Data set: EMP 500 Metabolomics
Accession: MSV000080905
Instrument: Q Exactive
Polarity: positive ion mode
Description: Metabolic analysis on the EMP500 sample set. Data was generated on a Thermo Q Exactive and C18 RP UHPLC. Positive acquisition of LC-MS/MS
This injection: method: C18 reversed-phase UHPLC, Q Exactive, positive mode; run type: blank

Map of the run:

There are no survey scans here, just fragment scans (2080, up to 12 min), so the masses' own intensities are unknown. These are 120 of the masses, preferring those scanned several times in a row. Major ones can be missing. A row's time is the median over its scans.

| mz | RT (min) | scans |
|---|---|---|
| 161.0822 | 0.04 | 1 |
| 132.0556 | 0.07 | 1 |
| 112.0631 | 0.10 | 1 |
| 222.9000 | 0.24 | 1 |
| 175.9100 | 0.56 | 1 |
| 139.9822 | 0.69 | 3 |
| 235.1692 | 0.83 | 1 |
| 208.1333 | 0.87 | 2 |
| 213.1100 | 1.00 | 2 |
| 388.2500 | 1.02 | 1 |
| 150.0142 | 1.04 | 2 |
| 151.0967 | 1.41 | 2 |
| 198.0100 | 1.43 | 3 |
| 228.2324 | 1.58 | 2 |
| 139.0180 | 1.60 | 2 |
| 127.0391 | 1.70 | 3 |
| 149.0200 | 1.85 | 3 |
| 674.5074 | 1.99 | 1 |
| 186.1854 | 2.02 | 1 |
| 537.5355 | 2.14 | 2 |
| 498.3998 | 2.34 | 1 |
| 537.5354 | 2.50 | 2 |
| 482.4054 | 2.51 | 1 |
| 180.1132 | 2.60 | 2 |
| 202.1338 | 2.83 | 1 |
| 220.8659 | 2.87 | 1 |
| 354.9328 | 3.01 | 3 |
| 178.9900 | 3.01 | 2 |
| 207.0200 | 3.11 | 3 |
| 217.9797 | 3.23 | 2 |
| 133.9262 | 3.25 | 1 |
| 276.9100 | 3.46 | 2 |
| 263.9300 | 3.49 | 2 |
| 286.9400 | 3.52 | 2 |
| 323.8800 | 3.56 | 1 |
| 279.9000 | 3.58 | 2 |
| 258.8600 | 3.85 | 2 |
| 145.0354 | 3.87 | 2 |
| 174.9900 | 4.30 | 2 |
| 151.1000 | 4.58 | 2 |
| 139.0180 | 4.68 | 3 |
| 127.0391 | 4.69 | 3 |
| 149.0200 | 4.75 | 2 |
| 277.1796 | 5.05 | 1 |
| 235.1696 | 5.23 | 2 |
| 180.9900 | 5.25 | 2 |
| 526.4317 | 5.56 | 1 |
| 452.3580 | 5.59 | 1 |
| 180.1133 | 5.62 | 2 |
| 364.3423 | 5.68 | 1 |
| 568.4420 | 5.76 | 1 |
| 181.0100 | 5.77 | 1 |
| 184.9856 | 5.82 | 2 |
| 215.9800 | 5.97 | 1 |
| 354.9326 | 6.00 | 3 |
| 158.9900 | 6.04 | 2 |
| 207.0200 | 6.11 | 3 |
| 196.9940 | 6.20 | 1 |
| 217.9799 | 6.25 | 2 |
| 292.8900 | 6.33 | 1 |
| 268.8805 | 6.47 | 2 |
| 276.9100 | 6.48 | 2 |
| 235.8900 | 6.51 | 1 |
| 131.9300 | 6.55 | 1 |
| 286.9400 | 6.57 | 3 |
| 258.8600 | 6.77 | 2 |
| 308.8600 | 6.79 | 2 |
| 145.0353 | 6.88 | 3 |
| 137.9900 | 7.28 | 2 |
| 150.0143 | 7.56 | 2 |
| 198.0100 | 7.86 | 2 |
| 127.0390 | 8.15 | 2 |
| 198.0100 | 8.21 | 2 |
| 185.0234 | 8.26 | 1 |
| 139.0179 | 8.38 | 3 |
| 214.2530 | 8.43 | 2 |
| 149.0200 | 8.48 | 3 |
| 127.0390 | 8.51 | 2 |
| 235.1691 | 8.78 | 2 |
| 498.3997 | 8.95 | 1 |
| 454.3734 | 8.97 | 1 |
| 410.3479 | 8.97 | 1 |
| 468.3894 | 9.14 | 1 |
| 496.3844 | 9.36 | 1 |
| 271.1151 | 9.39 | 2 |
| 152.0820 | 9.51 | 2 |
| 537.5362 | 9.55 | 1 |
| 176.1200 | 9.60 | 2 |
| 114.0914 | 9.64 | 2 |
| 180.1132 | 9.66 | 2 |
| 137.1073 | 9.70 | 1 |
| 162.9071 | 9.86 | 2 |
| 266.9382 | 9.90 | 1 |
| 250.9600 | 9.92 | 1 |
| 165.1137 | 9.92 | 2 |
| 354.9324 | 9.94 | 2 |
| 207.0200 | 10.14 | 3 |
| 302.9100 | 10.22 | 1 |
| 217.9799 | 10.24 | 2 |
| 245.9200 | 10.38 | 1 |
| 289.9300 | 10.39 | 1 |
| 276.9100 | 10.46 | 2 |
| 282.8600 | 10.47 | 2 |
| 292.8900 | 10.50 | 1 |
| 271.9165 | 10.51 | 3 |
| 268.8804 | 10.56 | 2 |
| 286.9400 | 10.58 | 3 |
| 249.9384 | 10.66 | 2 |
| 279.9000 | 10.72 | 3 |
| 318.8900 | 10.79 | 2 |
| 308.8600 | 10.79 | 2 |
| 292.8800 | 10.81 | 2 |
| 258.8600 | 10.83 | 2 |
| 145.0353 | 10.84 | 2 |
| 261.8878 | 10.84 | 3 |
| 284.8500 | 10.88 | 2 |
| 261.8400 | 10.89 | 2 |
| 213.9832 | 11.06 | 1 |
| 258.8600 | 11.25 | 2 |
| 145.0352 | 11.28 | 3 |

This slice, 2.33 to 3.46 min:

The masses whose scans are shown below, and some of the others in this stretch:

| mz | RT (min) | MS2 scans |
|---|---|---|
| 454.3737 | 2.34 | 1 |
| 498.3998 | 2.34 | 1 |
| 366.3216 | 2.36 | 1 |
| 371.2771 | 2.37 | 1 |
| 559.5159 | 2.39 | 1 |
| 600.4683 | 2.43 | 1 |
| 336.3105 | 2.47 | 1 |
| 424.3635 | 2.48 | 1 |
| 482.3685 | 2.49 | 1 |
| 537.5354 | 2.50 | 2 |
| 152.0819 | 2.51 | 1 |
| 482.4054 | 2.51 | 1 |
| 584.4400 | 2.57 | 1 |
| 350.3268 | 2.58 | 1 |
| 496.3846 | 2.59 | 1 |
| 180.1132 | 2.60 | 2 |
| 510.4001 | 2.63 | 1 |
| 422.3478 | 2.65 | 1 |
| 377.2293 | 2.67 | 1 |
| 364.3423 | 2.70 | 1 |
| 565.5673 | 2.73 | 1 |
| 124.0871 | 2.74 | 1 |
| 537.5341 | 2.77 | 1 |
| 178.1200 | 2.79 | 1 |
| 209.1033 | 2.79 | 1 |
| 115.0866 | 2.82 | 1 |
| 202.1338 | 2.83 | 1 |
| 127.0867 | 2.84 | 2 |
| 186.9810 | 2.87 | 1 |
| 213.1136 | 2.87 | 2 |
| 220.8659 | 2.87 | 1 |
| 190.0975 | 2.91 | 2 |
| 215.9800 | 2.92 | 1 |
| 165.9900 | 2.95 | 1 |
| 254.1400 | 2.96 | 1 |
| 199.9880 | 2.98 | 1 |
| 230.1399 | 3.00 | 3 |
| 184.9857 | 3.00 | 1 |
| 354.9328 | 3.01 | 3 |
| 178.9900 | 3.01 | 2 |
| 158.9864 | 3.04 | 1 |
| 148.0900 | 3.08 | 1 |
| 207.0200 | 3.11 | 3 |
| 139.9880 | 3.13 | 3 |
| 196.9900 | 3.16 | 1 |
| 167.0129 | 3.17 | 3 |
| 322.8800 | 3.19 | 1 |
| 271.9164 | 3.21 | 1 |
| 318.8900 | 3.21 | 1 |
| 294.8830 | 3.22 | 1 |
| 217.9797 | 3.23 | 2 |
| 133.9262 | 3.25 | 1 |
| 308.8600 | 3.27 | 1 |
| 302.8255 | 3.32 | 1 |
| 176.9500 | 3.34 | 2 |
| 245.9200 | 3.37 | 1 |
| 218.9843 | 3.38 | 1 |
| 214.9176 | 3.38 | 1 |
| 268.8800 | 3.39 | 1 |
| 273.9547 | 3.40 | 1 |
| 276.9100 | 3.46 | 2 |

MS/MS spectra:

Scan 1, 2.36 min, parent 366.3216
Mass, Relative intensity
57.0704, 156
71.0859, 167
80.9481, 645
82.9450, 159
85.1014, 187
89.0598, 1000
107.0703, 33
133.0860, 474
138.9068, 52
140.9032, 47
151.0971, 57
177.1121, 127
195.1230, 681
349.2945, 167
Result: [M+NH4]+ of C19H40O5; a weak lead is 2-[2-[2-(2-undecoxyethoxy)ethoxy]ethoxy]ethanol, CCCCCCCCCCCOCCOCCOCCOCCO or something close to it. Confidence 0.52. Class: Organooxygen compounds.
Annotated peaks:
349.2945 C19H41O5+ (NH3 lost)
195.1230 C8H19O5+
151.0971 C6H15O4+
85.1014 C6H13+
71.0859 C5H11+
57.0704 C4H9+
Possible structures for C19H40O5 [M+NH4]+ (probability):
2-[2-[2-(2-undecoxyethoxy)ethoxy]ethoxy]ethanol, CCCCCCCCCCCOCCOCCOCCOCCO, p=30%
2-[2-[2-[2-(9-methyldecoxy)ethoxy]ethoxy]ethoxy]ethanol, CC(C)CCCCCCCCOCCOCCOCCOCCO, p=4%
none of these, p=66%

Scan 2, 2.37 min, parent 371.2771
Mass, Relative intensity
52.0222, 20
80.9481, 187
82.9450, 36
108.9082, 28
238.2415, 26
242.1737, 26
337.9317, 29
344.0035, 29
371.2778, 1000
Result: Comes out with scan 1, and the two masses fit one molecule, C19H40O5, as [M+NH4]+ there and [M+Na]+ here. That would make the ion C19H40NaO5+.

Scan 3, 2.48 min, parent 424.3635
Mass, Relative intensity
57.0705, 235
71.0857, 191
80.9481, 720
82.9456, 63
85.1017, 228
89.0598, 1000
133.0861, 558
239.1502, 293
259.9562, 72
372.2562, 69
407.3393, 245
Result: [M+NH4]+ of C22H46O6; probably Laureth-5, CCCCCCCCCCCCOCCOCCOCCOCCOCCO or a near isomer. Confidence 0.89. Class: Organooxygen compounds.
Annotated peaks:
239.1502 C10H23O6+
85.1017 C6H13+
71.0857 C5H11+
57.0705 C4H9+
Possible structures for C22H46O6 [M+NH4]+ (probability):
Laureth-5, CCCCCCCCCCCCOCCOCCOCCOCCOCCO, p=33%
CCCCCC(C)CCCCCOCCOCCOCCOCCOCCO, p=7%
CCCCCCCCC(C)CCOCCOCCOCCOCCOCCO, p=6%
CCCCCCC(C)CCCCOCCOCCOCCOCCOCCO, p=3%
none of these, p=51%

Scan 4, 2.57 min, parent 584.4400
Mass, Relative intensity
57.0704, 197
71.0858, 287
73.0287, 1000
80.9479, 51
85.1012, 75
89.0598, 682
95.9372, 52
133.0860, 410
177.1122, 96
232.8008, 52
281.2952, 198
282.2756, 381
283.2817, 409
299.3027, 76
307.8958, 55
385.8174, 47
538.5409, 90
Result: C29H62NO10+; most likely C29H58O10 as [M+NH4]+. No structure assigned. This scan alone may not settle the call. Confidence 0.81.
Annotated peaks:
177.1122 C8H17O4+
133.0860 C6H13O3+
89.0598 C4H9O2+
85.1012 C6H13+
73.0287 C3H5O2+
71.0858 C5H11+
57.0704 C4H9+
Possible structures for C29H58O10 [M+NH4]+ (probability):
CCCCCCCCCCCC1OCC(COCCOCCOCCOCCOCCOCCOCCO)O1, p=6%
CCCCCCCCCCCCOCCOCCOCCOCCOCCOCCOCCOCCOC=O (in silico), p=5%
CCCCCCCCCCOCCOCCOCCOCCOCCOCCOCCOCCC(=O)OCC, p=3%
none of these, p=86%

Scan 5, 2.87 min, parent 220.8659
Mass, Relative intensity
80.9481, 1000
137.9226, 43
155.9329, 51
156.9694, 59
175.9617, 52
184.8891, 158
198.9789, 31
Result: Reads as inorganic or metal-containing ion. Confidence 0.80.

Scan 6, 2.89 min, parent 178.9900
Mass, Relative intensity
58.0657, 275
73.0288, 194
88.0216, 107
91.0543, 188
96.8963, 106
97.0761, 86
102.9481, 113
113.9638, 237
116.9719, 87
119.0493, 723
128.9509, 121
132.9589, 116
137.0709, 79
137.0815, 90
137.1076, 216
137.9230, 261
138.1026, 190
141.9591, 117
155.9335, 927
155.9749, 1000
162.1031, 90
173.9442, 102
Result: Reads as iron adduct ion (FeC6H7N2O+). This scan alone may not settle the call. Confidence 0.95.

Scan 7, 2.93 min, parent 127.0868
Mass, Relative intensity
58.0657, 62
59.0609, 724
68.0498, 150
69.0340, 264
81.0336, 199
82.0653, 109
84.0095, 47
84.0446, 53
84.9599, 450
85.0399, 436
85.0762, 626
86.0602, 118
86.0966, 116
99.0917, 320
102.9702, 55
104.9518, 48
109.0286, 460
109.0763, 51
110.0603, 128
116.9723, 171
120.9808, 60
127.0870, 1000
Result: C6H11N2O+; most likely C6H10N2O as [M+H]+. No structure assigned. Confidence 0.79.
Annotated peaks:
127.0870 precursor
110.0603 C6H8NO+ (NH3 lost)
109.0763 C6H9N2+ (H2O lost)
99.0917 C5H11N2+ (CO lost)
86.0602 C4H8NO+ (C2H3N lost)
85.0762 C4H9N2+ (C2H2O lost)
85.0399 C3H5N2O+ (C3H6 lost)
84.0446 C4H6NO+ (C2H5N lost)
82.0653 C5H8N+ (CH3NO lost)
81.0336 C5H5O+ (CH6N2 lost)
69.0340 C4H5O+ (C2H6N2 lost)
68.0498 C4H6N+ (C2H5NO lost)
59.0609 C2H7N2+ (C4H4O lost)
58.0657 C3H8N+ (C3H3NO lost)
Possible structures for C6H10N2O [M+H]+ (probability):
2,4-dimethyl-4,5-dihydro-1H-pyrimidin-6-one, CC1=NC(C)CC(=O)N1, p=24%
2,5-dimethyl-4,5-dihydro-1H-pyrimidin-6-one, CC1=NCC(C)C(=O)N1, p=12%
2-methyl-1,4,5,6-tetrahydro-1,3-diazepin-7-one, CC1=NCCCC(=O)N1, p=4%
none of these, p=60%

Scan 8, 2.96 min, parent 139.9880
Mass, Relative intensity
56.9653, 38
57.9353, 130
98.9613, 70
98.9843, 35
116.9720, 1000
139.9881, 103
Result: Reads as nickel adduct ion (NiC4H6N2+). Confidence 0.60.

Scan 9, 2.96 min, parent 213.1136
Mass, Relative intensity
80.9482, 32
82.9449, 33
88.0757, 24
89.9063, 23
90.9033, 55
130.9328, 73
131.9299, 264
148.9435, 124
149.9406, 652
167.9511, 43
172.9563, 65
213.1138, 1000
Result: Reads as inorganic or metal-containing ion. Confidence 0.80.

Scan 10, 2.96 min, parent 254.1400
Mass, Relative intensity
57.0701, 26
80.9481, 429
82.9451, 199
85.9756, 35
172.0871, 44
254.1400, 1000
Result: No annotation.

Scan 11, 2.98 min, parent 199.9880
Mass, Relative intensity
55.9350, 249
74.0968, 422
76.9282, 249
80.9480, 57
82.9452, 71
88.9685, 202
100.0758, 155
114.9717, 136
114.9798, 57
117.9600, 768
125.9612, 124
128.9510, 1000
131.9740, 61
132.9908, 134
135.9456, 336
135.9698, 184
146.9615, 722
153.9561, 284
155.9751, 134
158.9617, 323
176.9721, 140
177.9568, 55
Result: Reads as inorganic or metal-containing ion. Confidence 0.80.

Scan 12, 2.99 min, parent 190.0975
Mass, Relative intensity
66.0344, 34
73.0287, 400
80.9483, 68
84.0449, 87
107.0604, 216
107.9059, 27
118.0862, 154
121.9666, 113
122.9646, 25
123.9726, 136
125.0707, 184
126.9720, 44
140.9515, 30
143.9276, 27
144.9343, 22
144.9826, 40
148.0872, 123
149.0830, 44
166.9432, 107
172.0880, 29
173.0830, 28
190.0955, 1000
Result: Mass differences fit C2H2O to 148.0872.

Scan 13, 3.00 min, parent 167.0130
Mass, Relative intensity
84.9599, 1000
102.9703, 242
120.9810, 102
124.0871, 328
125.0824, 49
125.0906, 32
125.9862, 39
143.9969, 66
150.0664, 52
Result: Reads as inorganic or metal-containing ion. Confidence 0.80.

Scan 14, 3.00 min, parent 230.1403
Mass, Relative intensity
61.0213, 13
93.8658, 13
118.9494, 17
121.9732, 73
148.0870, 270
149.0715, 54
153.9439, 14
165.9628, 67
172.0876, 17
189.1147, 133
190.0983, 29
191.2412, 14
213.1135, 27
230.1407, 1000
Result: Composition C12H16N5+; not identified further. Confidence 0.91. Class: Diazines. This scan alone may not settle the call.
Annotated peaks:
230.1407 precursor
213.1135 C12H13N4+ (NH3 lost)
189.1147 C10H13N4+ (C2H3N lost)
172.0876 C10H10N3+ (C2H6N2 lost)
148.0870 C8H10N3+ (C4H6N2 lost)

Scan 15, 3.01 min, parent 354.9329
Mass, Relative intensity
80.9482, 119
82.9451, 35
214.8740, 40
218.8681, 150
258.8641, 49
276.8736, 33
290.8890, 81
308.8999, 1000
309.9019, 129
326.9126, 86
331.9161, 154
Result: Reads as inorganic or metal-containing ion. Confidence 0.80.

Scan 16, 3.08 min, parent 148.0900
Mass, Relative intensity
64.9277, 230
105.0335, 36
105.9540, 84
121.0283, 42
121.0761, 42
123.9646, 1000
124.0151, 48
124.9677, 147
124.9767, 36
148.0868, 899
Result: Reads as inorganic or metal-containing ion. Confidence 0.80.

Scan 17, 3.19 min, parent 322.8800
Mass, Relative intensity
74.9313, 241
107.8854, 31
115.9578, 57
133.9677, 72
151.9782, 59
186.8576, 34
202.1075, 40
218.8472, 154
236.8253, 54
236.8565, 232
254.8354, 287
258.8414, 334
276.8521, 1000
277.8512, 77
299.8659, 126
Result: Reads as inorganic or metal-containing ion. Confidence 0.80.

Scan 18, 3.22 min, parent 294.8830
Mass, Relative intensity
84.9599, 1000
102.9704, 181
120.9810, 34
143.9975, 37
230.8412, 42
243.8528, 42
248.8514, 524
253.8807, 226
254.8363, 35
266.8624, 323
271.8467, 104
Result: Reads as inorganic or metal-containing ion. Confidence 0.80.

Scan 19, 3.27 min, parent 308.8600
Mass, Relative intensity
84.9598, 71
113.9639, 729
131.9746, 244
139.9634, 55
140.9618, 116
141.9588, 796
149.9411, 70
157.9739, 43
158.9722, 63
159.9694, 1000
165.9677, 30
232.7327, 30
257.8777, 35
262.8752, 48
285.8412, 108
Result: Reads as inorganic or metal-containing ion. Confidence 0.80.

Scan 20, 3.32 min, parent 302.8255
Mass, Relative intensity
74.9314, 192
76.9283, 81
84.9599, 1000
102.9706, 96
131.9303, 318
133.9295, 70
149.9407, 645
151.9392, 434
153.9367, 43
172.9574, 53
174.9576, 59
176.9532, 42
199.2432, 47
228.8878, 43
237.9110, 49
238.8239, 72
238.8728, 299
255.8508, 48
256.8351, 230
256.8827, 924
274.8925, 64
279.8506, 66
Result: Reads as inorganic or metal-containing ion. Confidence 0.65.

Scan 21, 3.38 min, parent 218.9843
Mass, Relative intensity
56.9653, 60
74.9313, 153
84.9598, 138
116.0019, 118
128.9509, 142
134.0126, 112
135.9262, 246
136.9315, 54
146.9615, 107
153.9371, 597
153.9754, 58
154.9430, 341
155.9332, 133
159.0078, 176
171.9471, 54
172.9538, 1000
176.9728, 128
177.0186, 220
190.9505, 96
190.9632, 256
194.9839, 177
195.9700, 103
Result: Reads as inorganic or metal-containing ion. Confidence 0.80.

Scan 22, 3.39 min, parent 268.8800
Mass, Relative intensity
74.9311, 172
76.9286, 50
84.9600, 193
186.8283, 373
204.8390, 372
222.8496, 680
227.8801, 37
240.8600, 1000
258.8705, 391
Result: Reads as inorganic or metal-containing ion. Confidence 0.80.

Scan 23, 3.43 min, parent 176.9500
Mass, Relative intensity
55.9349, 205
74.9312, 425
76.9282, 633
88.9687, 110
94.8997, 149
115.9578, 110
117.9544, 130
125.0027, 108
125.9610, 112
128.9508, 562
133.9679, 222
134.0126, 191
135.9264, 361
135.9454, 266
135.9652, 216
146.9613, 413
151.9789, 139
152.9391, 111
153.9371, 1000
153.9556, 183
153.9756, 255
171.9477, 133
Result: Reads as inorganic or metal-containing ion. Confidence 0.80.

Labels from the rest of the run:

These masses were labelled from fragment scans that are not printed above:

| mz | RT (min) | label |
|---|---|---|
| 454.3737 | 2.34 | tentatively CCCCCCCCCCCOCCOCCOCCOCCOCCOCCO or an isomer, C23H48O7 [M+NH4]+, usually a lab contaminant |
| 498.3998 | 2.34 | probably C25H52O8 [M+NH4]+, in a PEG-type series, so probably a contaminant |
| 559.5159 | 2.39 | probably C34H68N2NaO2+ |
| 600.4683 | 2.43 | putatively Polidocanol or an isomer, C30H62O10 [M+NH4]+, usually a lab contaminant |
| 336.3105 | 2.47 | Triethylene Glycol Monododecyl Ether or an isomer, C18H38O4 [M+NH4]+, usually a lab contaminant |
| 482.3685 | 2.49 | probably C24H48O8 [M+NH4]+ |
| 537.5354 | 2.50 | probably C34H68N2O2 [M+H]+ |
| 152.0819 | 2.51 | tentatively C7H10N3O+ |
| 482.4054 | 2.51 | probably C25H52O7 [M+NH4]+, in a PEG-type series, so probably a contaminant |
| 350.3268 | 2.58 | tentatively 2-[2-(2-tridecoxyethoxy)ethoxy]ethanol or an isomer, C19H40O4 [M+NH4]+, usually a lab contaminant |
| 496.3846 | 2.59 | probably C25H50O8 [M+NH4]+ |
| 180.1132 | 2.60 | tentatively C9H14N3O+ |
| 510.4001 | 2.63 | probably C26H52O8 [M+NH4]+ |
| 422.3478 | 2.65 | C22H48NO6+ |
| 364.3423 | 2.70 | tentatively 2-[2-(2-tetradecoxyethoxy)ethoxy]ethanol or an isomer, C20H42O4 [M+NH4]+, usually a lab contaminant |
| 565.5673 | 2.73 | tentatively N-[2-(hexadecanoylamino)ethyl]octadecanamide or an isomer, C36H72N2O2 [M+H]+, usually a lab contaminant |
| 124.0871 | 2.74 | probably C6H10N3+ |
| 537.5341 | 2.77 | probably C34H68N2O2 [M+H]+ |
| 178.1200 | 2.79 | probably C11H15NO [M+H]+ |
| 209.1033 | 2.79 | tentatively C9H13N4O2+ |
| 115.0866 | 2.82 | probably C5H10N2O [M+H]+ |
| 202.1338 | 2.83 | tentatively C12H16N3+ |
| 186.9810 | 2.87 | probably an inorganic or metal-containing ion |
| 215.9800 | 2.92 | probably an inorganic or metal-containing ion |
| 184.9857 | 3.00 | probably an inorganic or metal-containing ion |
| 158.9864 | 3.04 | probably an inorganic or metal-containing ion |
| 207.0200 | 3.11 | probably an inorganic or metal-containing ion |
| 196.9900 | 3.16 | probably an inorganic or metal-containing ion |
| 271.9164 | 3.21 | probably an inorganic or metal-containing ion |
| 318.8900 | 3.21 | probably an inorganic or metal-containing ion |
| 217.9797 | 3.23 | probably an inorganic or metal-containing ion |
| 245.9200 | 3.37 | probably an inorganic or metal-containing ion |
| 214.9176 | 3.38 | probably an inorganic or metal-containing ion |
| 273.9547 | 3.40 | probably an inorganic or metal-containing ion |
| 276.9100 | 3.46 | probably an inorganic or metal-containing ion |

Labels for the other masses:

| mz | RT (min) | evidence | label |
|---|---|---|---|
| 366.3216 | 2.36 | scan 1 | tentatively 2-[2-[2-(2-undecoxyethoxy)ethoxy]ethoxy]ethanol or an isomer, C19H40O5 [M+NH4]+, usually a lab contaminant |
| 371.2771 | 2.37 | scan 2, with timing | probably [M+Na]+ of the molecule that gives 366.3216 (C19H40O5), usually a lab contaminant |
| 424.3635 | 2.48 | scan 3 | likely Laureth-5 or an isomer, C22H46O6 [M+NH4]+, usually a lab contaminant |
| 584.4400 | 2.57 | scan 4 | probably C29H58O10 [M+NH4]+ |
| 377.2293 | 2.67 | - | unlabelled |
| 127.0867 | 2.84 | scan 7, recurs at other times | probably C6H10N2O [M+H]+ (perhaps background, or a peak's tail) |
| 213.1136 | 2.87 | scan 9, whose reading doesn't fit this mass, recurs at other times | unlabelled (perhaps background, or a peak's tail) |
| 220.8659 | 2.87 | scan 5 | probably an inorganic or metal-containing ion |
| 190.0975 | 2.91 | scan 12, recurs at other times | unlabelled (perhaps background, or a peak's tail) |
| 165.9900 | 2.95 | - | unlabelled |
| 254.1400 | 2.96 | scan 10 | unlabelled |
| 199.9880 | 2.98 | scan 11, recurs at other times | probably an inorganic or metal-containing ion (perhaps background, or a peak's tail) |
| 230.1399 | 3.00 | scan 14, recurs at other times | probably C12H16N5+ (perhaps background, or a peak's tail) |
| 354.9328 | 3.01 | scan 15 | probably an inorganic or metal-containing ion |
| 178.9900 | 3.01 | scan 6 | probably an iron adduct ion |
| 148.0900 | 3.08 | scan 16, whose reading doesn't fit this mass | unlabelled |
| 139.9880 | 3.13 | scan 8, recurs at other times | probably a nickel adduct ion (perhaps background, or a peak's tail) |
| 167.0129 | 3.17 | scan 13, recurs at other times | probably an inorganic or metal-containing ion (perhaps background, or a peak's tail) |
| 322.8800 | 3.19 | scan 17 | probably an inorganic or metal-containing ion |
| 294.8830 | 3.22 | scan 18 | probably an inorganic or metal-containing ion |
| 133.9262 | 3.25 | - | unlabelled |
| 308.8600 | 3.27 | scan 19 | probably an inorganic or metal-containing ion |
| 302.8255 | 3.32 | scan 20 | probably an inorganic or metal-containing ion |
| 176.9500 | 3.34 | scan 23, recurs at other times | probably an inorganic or metal-containing ion (perhaps background, or a peak's tail) |
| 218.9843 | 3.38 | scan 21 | probably an inorganic or metal-containing ion |
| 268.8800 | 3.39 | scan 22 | probably an inorganic or metal-containing ion |

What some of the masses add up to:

- At 2.36 min, 2 masses probably come from one molecule, tentatively 2-[2-[2-(2-undecoxyethoxy)ethoxy]ethoxy]ethanol or an isomer (C19H40O5), usually a lab contaminant: 366.3216 [M+NH4]+ and 371.2771 [M+Na]+.